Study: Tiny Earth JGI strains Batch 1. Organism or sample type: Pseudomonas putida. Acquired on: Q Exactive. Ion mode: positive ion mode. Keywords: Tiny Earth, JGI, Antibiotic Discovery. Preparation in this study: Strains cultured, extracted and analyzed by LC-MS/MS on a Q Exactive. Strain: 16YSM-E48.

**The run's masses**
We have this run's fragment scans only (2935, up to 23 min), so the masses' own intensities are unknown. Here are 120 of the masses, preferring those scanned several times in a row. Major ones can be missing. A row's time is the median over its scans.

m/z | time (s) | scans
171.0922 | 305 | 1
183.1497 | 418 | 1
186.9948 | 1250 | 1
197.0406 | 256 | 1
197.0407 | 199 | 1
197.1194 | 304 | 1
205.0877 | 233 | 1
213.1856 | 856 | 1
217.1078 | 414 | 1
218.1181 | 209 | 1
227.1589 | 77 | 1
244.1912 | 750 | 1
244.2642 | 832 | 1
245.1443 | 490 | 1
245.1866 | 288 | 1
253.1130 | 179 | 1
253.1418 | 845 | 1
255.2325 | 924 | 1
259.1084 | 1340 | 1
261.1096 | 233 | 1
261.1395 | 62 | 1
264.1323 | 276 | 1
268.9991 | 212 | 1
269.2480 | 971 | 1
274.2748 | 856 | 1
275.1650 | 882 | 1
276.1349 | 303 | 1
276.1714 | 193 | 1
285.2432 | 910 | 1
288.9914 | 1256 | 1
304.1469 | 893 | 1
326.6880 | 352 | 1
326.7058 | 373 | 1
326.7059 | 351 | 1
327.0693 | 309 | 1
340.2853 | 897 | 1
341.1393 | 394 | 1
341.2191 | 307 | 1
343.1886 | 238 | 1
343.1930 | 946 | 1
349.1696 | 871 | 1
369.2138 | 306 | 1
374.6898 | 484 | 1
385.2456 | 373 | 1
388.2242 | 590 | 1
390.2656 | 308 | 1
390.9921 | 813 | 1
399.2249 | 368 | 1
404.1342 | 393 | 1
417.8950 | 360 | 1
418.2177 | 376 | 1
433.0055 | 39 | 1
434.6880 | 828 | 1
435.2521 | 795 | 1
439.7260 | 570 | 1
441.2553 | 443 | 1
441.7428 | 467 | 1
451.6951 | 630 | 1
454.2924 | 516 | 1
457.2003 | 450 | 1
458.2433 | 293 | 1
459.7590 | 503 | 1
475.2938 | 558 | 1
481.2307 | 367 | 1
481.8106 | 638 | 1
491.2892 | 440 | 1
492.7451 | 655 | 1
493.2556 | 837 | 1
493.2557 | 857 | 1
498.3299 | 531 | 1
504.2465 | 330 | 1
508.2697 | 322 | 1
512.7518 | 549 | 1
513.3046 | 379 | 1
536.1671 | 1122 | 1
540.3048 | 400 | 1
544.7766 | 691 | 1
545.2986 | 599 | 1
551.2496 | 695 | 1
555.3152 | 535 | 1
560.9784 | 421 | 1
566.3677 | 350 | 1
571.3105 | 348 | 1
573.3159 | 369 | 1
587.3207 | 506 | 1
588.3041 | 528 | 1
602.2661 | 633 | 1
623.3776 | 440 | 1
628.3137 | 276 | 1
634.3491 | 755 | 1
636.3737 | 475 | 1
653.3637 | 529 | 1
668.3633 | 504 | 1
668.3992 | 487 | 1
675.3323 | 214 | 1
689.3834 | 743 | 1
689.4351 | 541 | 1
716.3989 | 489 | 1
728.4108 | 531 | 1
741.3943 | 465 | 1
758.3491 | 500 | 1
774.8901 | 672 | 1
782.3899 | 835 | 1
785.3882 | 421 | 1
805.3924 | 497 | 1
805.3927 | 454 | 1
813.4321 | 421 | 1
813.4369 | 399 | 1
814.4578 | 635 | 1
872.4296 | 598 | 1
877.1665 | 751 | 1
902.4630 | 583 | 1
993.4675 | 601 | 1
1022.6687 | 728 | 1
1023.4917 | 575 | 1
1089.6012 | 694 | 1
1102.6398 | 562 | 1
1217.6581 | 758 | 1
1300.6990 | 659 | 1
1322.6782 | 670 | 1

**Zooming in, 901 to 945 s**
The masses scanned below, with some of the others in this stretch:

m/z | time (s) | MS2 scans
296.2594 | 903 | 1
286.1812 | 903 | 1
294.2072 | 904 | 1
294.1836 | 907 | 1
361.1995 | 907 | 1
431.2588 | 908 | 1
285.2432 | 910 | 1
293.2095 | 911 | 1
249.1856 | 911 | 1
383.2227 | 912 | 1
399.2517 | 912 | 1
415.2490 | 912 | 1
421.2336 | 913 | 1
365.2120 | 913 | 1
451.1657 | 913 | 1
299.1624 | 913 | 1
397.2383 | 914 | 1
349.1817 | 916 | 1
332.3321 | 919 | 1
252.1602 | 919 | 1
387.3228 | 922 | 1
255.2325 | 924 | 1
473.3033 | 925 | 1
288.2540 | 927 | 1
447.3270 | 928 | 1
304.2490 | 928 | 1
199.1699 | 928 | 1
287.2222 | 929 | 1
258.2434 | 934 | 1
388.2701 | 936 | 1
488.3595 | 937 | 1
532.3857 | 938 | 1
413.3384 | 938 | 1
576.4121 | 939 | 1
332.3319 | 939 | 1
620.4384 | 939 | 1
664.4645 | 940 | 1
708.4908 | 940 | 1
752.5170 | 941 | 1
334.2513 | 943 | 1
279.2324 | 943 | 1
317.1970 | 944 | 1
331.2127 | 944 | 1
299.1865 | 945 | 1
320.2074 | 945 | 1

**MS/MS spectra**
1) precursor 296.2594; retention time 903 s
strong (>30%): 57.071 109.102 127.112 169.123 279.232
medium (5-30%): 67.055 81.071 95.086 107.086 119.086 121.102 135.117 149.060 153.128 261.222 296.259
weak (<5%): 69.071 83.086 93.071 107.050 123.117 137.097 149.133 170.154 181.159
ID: Composition C18H34NO2+; not identified further.
Fragment ions: 57.071 = C4H9+; 67.055 = C5H7+; 69.071 = C5H9+; 81.071 = C6H9+; 83.086 = C6H11+; 93.071 = C7H9+; 95.086 = C7H11+; 107.050 = C7H7O+; 107.086 = C8H11+; 109.102 = C8H13+; 119.086 = C9H11+; 121.102 = C9H13+; 123.117 = C9H15+; 127.112 = C8H15O+; 135.117 = C10H15+; 137.097 = C9H13O+; 153.128 = C10H17O+; 169.123 = C10H17O2+; 181.159 = C12H21O+; 261.222 = C18H29O+; 279.232 = C18H31O2+; 296.259 = precursor

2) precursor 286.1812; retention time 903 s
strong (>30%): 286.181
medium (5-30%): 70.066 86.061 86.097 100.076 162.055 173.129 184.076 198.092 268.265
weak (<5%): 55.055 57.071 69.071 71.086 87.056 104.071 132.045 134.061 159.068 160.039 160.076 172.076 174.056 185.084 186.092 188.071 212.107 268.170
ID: Precursor loses H2O to 268.170. Small ions: 104.071 C4H10NO2+, 100.076 C5H10NO+, 86.097 C5H12N+, 86.061 C4H8NO+.

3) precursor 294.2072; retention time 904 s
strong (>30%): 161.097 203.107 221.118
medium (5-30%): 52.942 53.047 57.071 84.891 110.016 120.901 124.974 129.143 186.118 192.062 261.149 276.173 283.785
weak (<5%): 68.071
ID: Best ion formula, uncertain: C17H28NO3+.
Fragment ions: 57.071 = C4H9+; 161.097 = C11H13O+; 221.118 = C13H17O3+; 276.173 = C17H24O3+•

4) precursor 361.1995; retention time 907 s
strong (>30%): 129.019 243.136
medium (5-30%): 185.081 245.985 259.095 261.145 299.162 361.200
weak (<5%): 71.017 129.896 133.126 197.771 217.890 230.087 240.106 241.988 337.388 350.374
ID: Composition C19H30NaO5+; not identified further. This ion alone may not settle the call.
Fragment ions: 129.019 = C5H5O4+; 185.081 = C9H13O4+; 243.136 = C14H20NaO2+; 259.095 = C13H16NaO4+; 299.162 = C17H24NaO3+; 361.200 = precursor

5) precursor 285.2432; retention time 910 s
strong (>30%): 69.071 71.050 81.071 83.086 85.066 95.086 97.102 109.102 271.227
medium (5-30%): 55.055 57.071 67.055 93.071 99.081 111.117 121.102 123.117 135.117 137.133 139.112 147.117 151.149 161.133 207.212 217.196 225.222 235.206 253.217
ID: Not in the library, but it fragments like Methyl 12-hydroxyoctadecanoate (CCCCCCC(O)CCCCCCCCCCC(=O)OC) offset by -30.0470 = -C2H6. Ion C17H33O3+, neutral C17H32O3. Treat the relationship as a lead only.
Fragment ions: 55.055 = C4H7+; 57.071 = C4H9+; 67.055 = C5H7+; 69.071 = C5H9+; 71.050 = C4H7O+; 81.071 = C6H9+; 83.086 = C6H11+; 85.066 = C5H9O+; 93.071 = C7H9+; 95.086 = C7H11+; 97.102 = C7H13+; 109.102 = C8H13+; 111.117 = C8H15+; 121.102 = C9H13+; 123.117 = C9H15+; 135.117 = C10H15+; 137.133 = C10H17+; 139.112 = C9H15O+; 147.117 = C11H15+; 151.149 = C11H19+; 217.196 = C16H25+; 235.206 = C16H27O+

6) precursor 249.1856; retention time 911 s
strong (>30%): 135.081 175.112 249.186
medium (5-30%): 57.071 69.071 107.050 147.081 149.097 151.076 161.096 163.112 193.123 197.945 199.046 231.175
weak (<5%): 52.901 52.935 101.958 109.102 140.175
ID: Composition C16H25O2+; not identified further.
Fragment ions: 57.071 = C4H9+; 69.071 = C5H9+; 107.050 = C7H7O+; 109.102 = C8H13+; 135.081 = C9H11O+; 147.081 = C10H11O+; 149.097 = C10H13O+; 151.076 = C9H11O2+; 161.096 = C11H13O+; 163.112 = C11H15O+; 175.112 = C12H15O+; 193.123 = C12H17O2+; 231.175 = C16H23O+; 249.186 = precursor

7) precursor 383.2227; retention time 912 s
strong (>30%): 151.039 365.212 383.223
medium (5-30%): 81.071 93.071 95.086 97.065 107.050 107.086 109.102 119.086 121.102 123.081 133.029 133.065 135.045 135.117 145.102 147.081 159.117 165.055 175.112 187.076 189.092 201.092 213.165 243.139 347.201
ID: Composition C24H31O4+; not identified further.
Fragment ions: 81.071 = C6H9+; 93.071 = C7H9+; 95.086 = C7H11+; 97.065 = C6H9O+; 107.050 = C7H7O+; 107.086 = C8H11+; 109.102 = C8H13+; 119.086 = C9H11+; 121.102 = C9H13+; 123.081 = C8H11O+; 133.029 = C8H5O2+; 133.065 = C9H9O+; 135.045 = C8H7O2+; 135.117 = C10H15+; 145.102 = C11H13+; 147.081 = C10H11O+; 151.039 = C8H7O3+; 159.117 = C12H15+; 165.055 = C9H9O3+; 175.112 = C12H15O+; 187.076 = C12H11O2+; 189.092 = C12H13O2+; 201.092 = C13H13O2+; 213.165 = C16H21+; 243.139 = C16H19O2+; 347.201 = C24H27O2+; 365.212 = C24H29O3+; 383.223 = precursor

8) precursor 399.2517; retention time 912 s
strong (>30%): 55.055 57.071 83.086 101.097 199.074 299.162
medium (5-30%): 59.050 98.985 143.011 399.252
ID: [M+H]+ of C18H39O7P: Tri(butoxyethyl)phosphate, CCCCOCCOP(=O)(OCCOCCCC)OCCOCCCC. Class: Organic phosphoric acids and derivatives.
Candidates for C18H39O7P [M+H]+, with the chance of each: 97% Tri(butoxyethyl)phosphate, CCCCOCCOP(=O)(OCCOCCCC)OCCOCCCC; 3% other
Fragment ions: 55.055 = C4H7+; 57.071 = C4H9+ from *CCCC; 59.050 = C3H7O+; 83.086 = C6H11+; 98.985 = H4O4P+; 101.097 = C6H13O+ from *CCOCCCC; 143.011 = C2H8O5P+; 199.074 = C6H16O5P+; 299.162 = C12H28O6P+ from *OP(=O)(OCCOCCCC)OCCOCCCC; 399.252 = precursor

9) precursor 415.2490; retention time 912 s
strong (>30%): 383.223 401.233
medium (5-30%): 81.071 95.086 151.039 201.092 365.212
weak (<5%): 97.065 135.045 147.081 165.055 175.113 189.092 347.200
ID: Composition C25H35O5+; not identified further.
Fragment ions: 81.071 = C6H9+; 95.086 = C7H11+; 135.045 = C8H7O2+; 151.039 = C8H7O3+; 189.092 = C12H13O2+; 201.092 = C13H13O2+; 365.212 = C24H29O3+; 383.223 = C24H31O4+; 401.233 = C24H33O5+

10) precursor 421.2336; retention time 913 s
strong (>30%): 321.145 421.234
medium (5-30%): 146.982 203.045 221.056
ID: Elutes with scan 8, and together they fit one molecule, C18H39O7P, as [M+H]+ there and [M+Na]+ here. That would make the ion C18H39NaO7P+.
Candidates for C18H39O7P [M+Na]+, with the chance of each: 17% Tri(butoxyethyl)phosphate, CCCCOCCOP(=O)(OCCOCCCC)OCCOCCCC; 83% other
Fragment ions: 146.982 = C2H5NaO4P+; 203.045 = C6H13NaO4P+; 221.056 = C6H15NaO5P+; 321.145 = C12H27NaO6P+; 421.234 = precursor

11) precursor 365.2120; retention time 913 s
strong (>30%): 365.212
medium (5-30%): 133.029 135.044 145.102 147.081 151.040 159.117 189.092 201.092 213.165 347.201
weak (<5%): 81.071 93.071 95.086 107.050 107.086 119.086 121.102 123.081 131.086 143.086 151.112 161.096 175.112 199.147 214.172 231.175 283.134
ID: Composition C24H29O3+; not identified further.
Fragment ions: 81.071 = C6H9+; 93.071 = C7H9+; 95.086 = C7H11+; 107.050 = C7H7O+; 107.086 = C8H11+; 119.086 = C9H11+; 121.102 = C9H13+; 123.081 = C8H11O+; 131.086 = C10H11+; 133.029 = C8H5O2+; 135.044 = C8H7O2+; 143.086 = C11H11+; 145.102 = C11H13+; 147.081 = C10H11O+; 151.040 = C8H7O3+; 151.112 = C10H15O+; 159.117 = C12H15+; 161.096 = C11H13O+; 175.112 = C12H15O+; 189.092 = C12H13O2+; 201.092 = C13H13O2+; 213.165 = C16H21+; 214.172 = C16H22+•; 231.175 = C16H23O+; 283.134 = C18H19O3+; 347.201 = C24H27O2+; 365.212 = precursor

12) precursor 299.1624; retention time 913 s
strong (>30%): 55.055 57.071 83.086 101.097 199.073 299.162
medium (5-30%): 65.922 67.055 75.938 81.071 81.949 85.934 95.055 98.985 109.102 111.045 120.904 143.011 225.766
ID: Putatively Bis(2-butoxyethyl) hydrogen phosphate (C12H27O6P, [M+H]+): CCCCOCCOP(=O)(O)OCCOCCCC.
Fragment ions: 55.055 = C4H7+; 57.071 = C4H9+ from *CCCC; 83.086 = C6H11+; 98.985 = H4O4P+; 101.097 = C6H13O+ from *CCOCCCC; 143.011 = C2H8O5P+; 199.073 = C6H16O5P+ from *OP(=O)(O)OCCOCCCC; 299.162 = precursor

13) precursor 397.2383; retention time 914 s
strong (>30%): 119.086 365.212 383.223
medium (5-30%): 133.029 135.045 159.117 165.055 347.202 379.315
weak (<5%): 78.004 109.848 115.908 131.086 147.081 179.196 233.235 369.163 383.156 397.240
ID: Composition C25H33O4+; not identified further.
Fragment ions: 119.086 = C9H11+; 133.029 = C8H5O2+; 135.045 = C8H7O2+; 159.117 = C12H15+; 165.055 = C9H9O3+; 347.202 = C24H27O2+; 365.212 = C24H29O3+; 383.223 = C24H31O4+; 397.240 = precursor

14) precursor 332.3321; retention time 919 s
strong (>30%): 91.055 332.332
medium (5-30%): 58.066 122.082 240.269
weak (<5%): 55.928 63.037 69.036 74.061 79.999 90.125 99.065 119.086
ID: [M]+ of C23H42N: Benzyl-dimethyl-tetradecylammonium, CCCCCCCCCCCCCC[N+](C)(C)Cc1ccccc1, or an isomer much like it. Class: Benzene and substituted derivatives.
Fragment ions: 58.066 = C3H8N+; 91.055 = C7H7+; 119.086 = C9H11+; 240.269 = C16H34N+; 332.332 = precursor

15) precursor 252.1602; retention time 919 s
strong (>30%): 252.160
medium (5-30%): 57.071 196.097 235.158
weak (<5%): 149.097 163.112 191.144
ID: [M+H]+, C14H21NO3, CC(C)(C)c1cc([N+](=O)[O-])cc(C(C)(C)C)c1O, 2,6-Di-tert-butyl-4-nitrophenol [level 2].
Fragment ions: 57.071 = C4H9+ from *C(C)(C)C; 149.097 = C10H13O+; 163.112 = C11H15O+; 191.144 = C13H19O+; 196.097 = C10H14NO3+ from *c1cc([N+](=O)[O-])cc(C(C)(C)C)c1O; 235.158 = C14H21NO2+•; 252.160 = precursor

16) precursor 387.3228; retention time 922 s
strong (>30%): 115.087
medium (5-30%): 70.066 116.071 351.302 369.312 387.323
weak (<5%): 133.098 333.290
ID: Level 3: C21H42N2O4 | [M+H]+ | 3-hydroxyhexadecanoyl ornithine or isomer | CCCCCCCCCCCCCC(O)CC(=O)NC(CCCN)C(=O)O Could also be (3-hydroxypentadecanoyl)lysine.
Fragment ions: 70.066 = C4H8N+; 115.087 = C5H11N2O+; 116.071 = C5H10NO2+; 133.098 = C5H13N2O2+; 351.302 = C21H39N2O2+; 369.312 = C21H41N2O3+; 387.323 = precursor

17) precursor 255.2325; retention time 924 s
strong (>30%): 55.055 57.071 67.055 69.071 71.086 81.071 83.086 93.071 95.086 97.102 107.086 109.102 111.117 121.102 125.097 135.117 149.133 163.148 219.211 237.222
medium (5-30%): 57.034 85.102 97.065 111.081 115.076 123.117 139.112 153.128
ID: Composition C16H31O2+; not identified further. Class: Fatty Acyls.
Fragment ions: 55.055 = C4H7+; 57.034 = C3H5O+; 57.071 = C4H9+; 67.055 = C5H7+; 69.071 = C5H9+; 71.086 = C5H11+; 81.071 = C6H9+; 83.086 = C6H11+; 85.102 = C6H13+; 93.071 = C7H9+; 95.086 = C7H11+; 97.065 = C6H9O+; 97.102 = C7H13+; 107.086 = C8H11+; 109.102 = C8H13+; 111.081 = C7H11O+; 111.117 = C8H15+; 115.076 = C6H11O2+; 121.102 = C9H13+; 123.117 = C9H15+; 125.097 = C8H13O+; 135.117 = C10H15+; 139.112 = C9H15O+; 153.128 = C10H17O+; 219.211 = C16H27+; 237.222 = C16H29O+

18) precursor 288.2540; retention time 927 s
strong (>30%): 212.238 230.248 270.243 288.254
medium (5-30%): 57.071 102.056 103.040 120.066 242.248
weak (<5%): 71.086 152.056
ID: Ion C16H34NO3+, likely [M+H]+ of C16H33NO3; structure open.
Fragment ions: 57.071 = C4H9+; 71.086 = C5H11+; 102.056 = C4H8NO2+; 103.040 = C4H7O3+; 120.066 = C4H10NO3+; 212.238 = C14H30N+; 230.248 = C14H32NO+; 242.248 = C15H32NO+; 270.243 = C16H32NO2+; 288.254 = precursor

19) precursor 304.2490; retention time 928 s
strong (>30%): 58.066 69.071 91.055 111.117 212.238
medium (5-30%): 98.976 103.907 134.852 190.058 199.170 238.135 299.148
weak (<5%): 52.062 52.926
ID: Composition C16H34NO4+; not identified further.
Fragment ions: 69.071 = C5H9+; 91.055 = C7H7+; 111.117 = C8H15+; 199.170 = C12H23O2+; 212.238 = C14H30N+

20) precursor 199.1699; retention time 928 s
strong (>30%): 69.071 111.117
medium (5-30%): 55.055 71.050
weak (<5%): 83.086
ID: Composition C12H23O2+; not identified further.
Candidates for C12H24O3 [M+H-H2O]+, with the chance of each: 16% CC(C)C(=O)OCC(C)(C)C(O)C(C)C; 84% other
Fragment ions: 55.055 = C4H7+; 69.071 = C5H9+; 71.050 = C4H7O+; 111.117 = C8H15+

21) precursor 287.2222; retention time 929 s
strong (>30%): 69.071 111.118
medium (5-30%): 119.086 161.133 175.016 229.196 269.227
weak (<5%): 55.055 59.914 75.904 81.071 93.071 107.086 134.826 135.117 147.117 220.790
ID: Likely 2,2,4-Trimethyl-1,3-pentadienol diisobutyrate, CC(C)C(=O)OCC(C)(C)C(OC(=O)C(C)C)C(C)C (C16H30O4, [M+H]+). Class: Carboxylic acids and derivatives.
Candidates for C16H30O4 [M+H]+, with the chance of each: 88% 2,2,4-Trimethyl-1,3-pentadienol diisobutyrate, CC(C)C(=O)OCC(C)(C)C(OC(=O)C(C)C)C(C)C; 12% other
Fragment ions: 55.055 = C4H7+; 69.071 = C5H9+; 81.071 = C6H9+; 93.071 = C7H9+; 107.086 = C8H11+; 111.118 = C8H15+; 119.086 = C9H11+; 135.117 = C10H15+; 147.117 = C11H15+

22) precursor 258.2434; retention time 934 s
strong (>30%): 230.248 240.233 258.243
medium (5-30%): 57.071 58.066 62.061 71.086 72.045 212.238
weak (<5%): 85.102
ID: Ion C15H32NO2+, likely [M+H]+ of C15H31NO2; structure open.
Candidates for C15H31NO2 [M+H]+, with the chance of each: 20% CCCCCCCCCCCCN(C=O)CCO (in silico); 80% other
Fragment ions: 57.071 = C4H9+; 58.066 = C3H8N+; 62.061 = C2H8NO+; 71.086 = C5H11+; 72.045 = C3H6NO+; 85.102 = C6H13+; 212.238 = C14H30N+; 230.248 = C14H32NO+; 240.233 = C15H30NO+; 258.243 = precursor

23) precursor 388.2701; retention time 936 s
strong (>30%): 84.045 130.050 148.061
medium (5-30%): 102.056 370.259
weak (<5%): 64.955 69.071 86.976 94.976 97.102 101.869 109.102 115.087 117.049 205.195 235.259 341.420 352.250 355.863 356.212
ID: Ion C20H38NO6+, likely [M+H]+ of C20H37NO6; structure open. Class: Carboxylic acids and derivatives.
Fragment ions: 69.071 = C5H9+; 84.045 = C4H6NO+; 102.056 = C4H8NO2+; 109.102 = C8H13+; 130.050 = C5H8NO3+; 148.061 = C5H10NO4+; 205.195 = C15H25+; 370.259 = C20H36NO5+

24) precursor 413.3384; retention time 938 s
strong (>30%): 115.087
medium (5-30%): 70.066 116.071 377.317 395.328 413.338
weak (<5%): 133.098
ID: Ion C23H45N2O4+, likely [M+H]+ of C23H44N2O4; structure open. Class: Carboxylic acids and derivatives.
Fragment ions: 70.066 = C4H8N+; 115.087 = C5H11N2O+; 116.071 = C5H10NO2+; 133.098 = C5H13N2O2+; 377.317 = C23H41N2O2+; 395.328 = C23H43N2O3+; 413.338 = precursor

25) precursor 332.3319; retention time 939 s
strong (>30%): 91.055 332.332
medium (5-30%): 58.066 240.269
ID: [M]+ of C23H42N: Benzyl-dimethyl-tetradecylammonium, CCCCCCCCCCCCCC[N+](C)(C)Cc1ccccc1, or an isomer much like it. Class: Benzene and substituted derivatives.
Fragment ions: 58.066 = C3H8N+; 91.055 = C7H7+; 240.269 = C16H34N+; 332.332 = precursor

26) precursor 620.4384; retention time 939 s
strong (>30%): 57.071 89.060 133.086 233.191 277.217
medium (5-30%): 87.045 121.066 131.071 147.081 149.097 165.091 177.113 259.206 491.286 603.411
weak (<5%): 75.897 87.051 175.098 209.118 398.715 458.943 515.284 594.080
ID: Ion C32H62NO10+, likely [M+NH4]+ of C32H58O10; structure open.
Candidates for C32H58O10 [M+NH4]+, with the chance of each: 48% Igepal CA, CC(C)(C)CC(C)(C)c1ccc(OCCOCCOCCOCCOCCOCCOCCOCCOCCO)cc1; 10% CCCCCCCCc1ccc(OCCOCCOCCOCCOCCOCCOCCOCCOCCO)cc1; 42% other
Fragment ions: 57.071 = C4H9+; 87.045 = C4H7O2+; 89.060 = C4H9O2+; 121.066 = C8H9O+; 131.071 = C6H11O3+; 133.086 = C6H13O3+; 147.081 = C10H11O+; 149.097 = C10H13O+; 165.091 = C10H13O2+; 175.098 = C8H15O4+; 177.113 = C8H17O4+; 209.118 = C12H17O3+; 233.191 = C16H25O+; 259.206 = C18H27O+; 277.217 = C18H29O2+; 491.286 = C24H43O10+; 603.411 = C32H59O10+

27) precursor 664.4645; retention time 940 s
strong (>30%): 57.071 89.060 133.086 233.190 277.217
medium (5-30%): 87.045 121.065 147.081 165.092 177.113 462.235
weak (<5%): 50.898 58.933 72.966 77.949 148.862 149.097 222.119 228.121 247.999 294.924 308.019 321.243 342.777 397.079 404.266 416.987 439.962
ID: Ion C34H66NO11+, likely [M+NH4]+ of C34H62O11; structure open.
Candidates for C34H62O11 [M+NH4]+, with the chance of each: 48% Oxtoxynol-10, CC(C)(C)CC(C)(C)c1ccc(OCCOCCOCCOCCOCCOCCOCCOCCOCCOCCO)cc1; 10% CCCCCCCCc1ccc(OCCOCCOCCOCCOCCOCCOCCOCCOCCOCCO)cc1; 42% other
Fragment ions: 57.071 = C4H9+; 87.045 = C4H7O2+; 89.060 = C4H9O2+; 121.065 = C8H9O+; 133.086 = C6H13O3+; 147.081 = C10H11O+; 149.097 = C10H13O+; 165.092 = C10H13O2+; 177.113 = C8H17O4+; 233.190 = C16H25O+; 277.217 = C18H29O2+; 321.243 = C20H33O3+

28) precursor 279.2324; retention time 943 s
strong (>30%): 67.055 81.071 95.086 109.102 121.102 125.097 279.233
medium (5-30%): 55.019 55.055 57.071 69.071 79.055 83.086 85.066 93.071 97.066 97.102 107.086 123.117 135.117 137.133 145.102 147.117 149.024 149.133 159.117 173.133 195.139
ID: Composition C18H31O2+; not identified further.
Fragment ions: 55.019 = C3H3O+; 55.055 = C4H7+; 57.071 = C4H9+; 67.055 = C5H7+; 69.071 = C5H9+; 79.055 = C6H7+; 81.071 = C6H9+; 83.086 = C6H11+; 85.066 = C5H9O+; 93.071 = C7H9+; 95.086 = C7H11+; 97.066 = C6H9O+; 97.102 = C7H13+; 107.086 = C8H11+; 109.102 = C8H13+; 121.102 = C9H13+; 123.117 = C9H15+; 125.097 = C8H13O+; 135.117 = C10H15+; 137.133 = C10H17+; 145.102 = C11H13+; 147.117 = C11H15+; 149.133 = C11H17+; 195.139 = C12H19O2+; 279.233 = precursor

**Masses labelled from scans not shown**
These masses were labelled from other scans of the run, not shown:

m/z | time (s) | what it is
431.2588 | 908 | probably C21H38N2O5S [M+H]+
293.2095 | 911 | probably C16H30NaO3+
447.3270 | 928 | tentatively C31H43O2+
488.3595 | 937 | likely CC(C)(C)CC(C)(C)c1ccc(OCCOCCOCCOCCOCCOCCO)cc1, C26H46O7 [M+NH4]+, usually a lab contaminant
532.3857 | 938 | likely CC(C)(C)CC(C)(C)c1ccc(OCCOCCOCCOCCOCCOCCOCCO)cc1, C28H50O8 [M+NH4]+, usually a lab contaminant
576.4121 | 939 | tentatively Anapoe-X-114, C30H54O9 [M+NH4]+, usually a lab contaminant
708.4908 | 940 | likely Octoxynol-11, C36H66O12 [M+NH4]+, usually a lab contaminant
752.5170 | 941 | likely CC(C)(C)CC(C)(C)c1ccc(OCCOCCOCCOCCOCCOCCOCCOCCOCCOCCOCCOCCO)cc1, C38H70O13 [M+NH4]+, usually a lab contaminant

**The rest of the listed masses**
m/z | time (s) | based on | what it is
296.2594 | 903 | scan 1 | C18H34NO2+
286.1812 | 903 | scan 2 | unknown
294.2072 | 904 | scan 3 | tentatively C17H28NO3+
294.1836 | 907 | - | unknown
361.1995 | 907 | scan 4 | probably C19H30NaO5+
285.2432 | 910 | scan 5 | C17H33O3+
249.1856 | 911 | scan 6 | C16H25O2+
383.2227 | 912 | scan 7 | C24H31O4+
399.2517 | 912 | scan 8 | Tri(butoxyethyl)phosphate, C18H39O7P [M+H]+, usually a lab contaminant
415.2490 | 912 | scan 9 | C25H35O5+
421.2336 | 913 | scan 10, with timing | probably [M+Na]+ of the molecule that gives 399.2517 (Tri(butoxyethyl)phosphate), usually a lab contaminant
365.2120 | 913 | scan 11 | C24H29O3+
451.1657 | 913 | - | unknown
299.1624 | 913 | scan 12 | putatively Bis(2-butoxyethyl) hydrogen phosphate, C12H27O6P [M+H]+, usually a lab contaminant
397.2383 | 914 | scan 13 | C25H33O4+
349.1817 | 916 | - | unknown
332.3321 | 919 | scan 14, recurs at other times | Benzyl-dimethyl-tetradecylammonium or an isomer, C23H42N [M]+, usually a lab contaminant (perhaps background, or a peak's tail)
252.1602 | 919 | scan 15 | putatively 2,6-Di-tert-butyl-4-nitrophenol, C14H21NO3 [M+H]+, usually a lab contaminant
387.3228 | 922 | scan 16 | tentatively 3-hydroxyhexadecanoyl ornithine or an isomer, C21H42N2O4 [M+H]+
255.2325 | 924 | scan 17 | C16H31O2+
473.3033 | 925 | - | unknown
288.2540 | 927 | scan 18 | probably C16H33NO3 [M+H]+
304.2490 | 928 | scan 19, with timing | probably [M+NH4]+ of the molecule that gives 287.2222 (C16H30O4), usually a lab contaminant
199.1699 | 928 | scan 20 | C12H23O2+
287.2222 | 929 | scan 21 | likely 2,2,4-Trimethyl-1,3-pentadienol diisobutyrate, C16H30O4 [M+H]+, usually a lab contaminant
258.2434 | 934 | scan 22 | probably C15H31NO2 [M+H]+
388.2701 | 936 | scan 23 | probably C20H37NO6 [M+H]+
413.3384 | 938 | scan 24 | probably C23H44N2O4 [M+H]+
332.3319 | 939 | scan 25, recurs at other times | Benzyl-dimethyl-tetradecylammonium or an isomer, C23H42N [M]+, usually a lab contaminant (perhaps background, or a peak's tail)
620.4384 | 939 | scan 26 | probably C32H58O10 [M+NH4]+
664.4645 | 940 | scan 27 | probably C34H62O11 [M+NH4]+
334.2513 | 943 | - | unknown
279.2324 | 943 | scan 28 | C18H31O2+
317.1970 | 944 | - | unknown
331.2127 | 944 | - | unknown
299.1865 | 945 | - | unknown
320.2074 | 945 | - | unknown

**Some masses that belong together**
- At 912 s, 2 masses probably come from one molecule, Tri(butoxyethyl)phosphate (C18H39O7P), usually a lab contaminant: 399.2517 [M+H]+ and 421.2336 [M+Na]+.
- At 929 s, 2 masses probably come from one molecule, likely 2,2,4-Trimethyl-1,3-pentadienol diisobutyrate (C16H30O4), usually a lab contaminant: 287.2222 [M+H]+ and 304.2490 [M+NH4]+.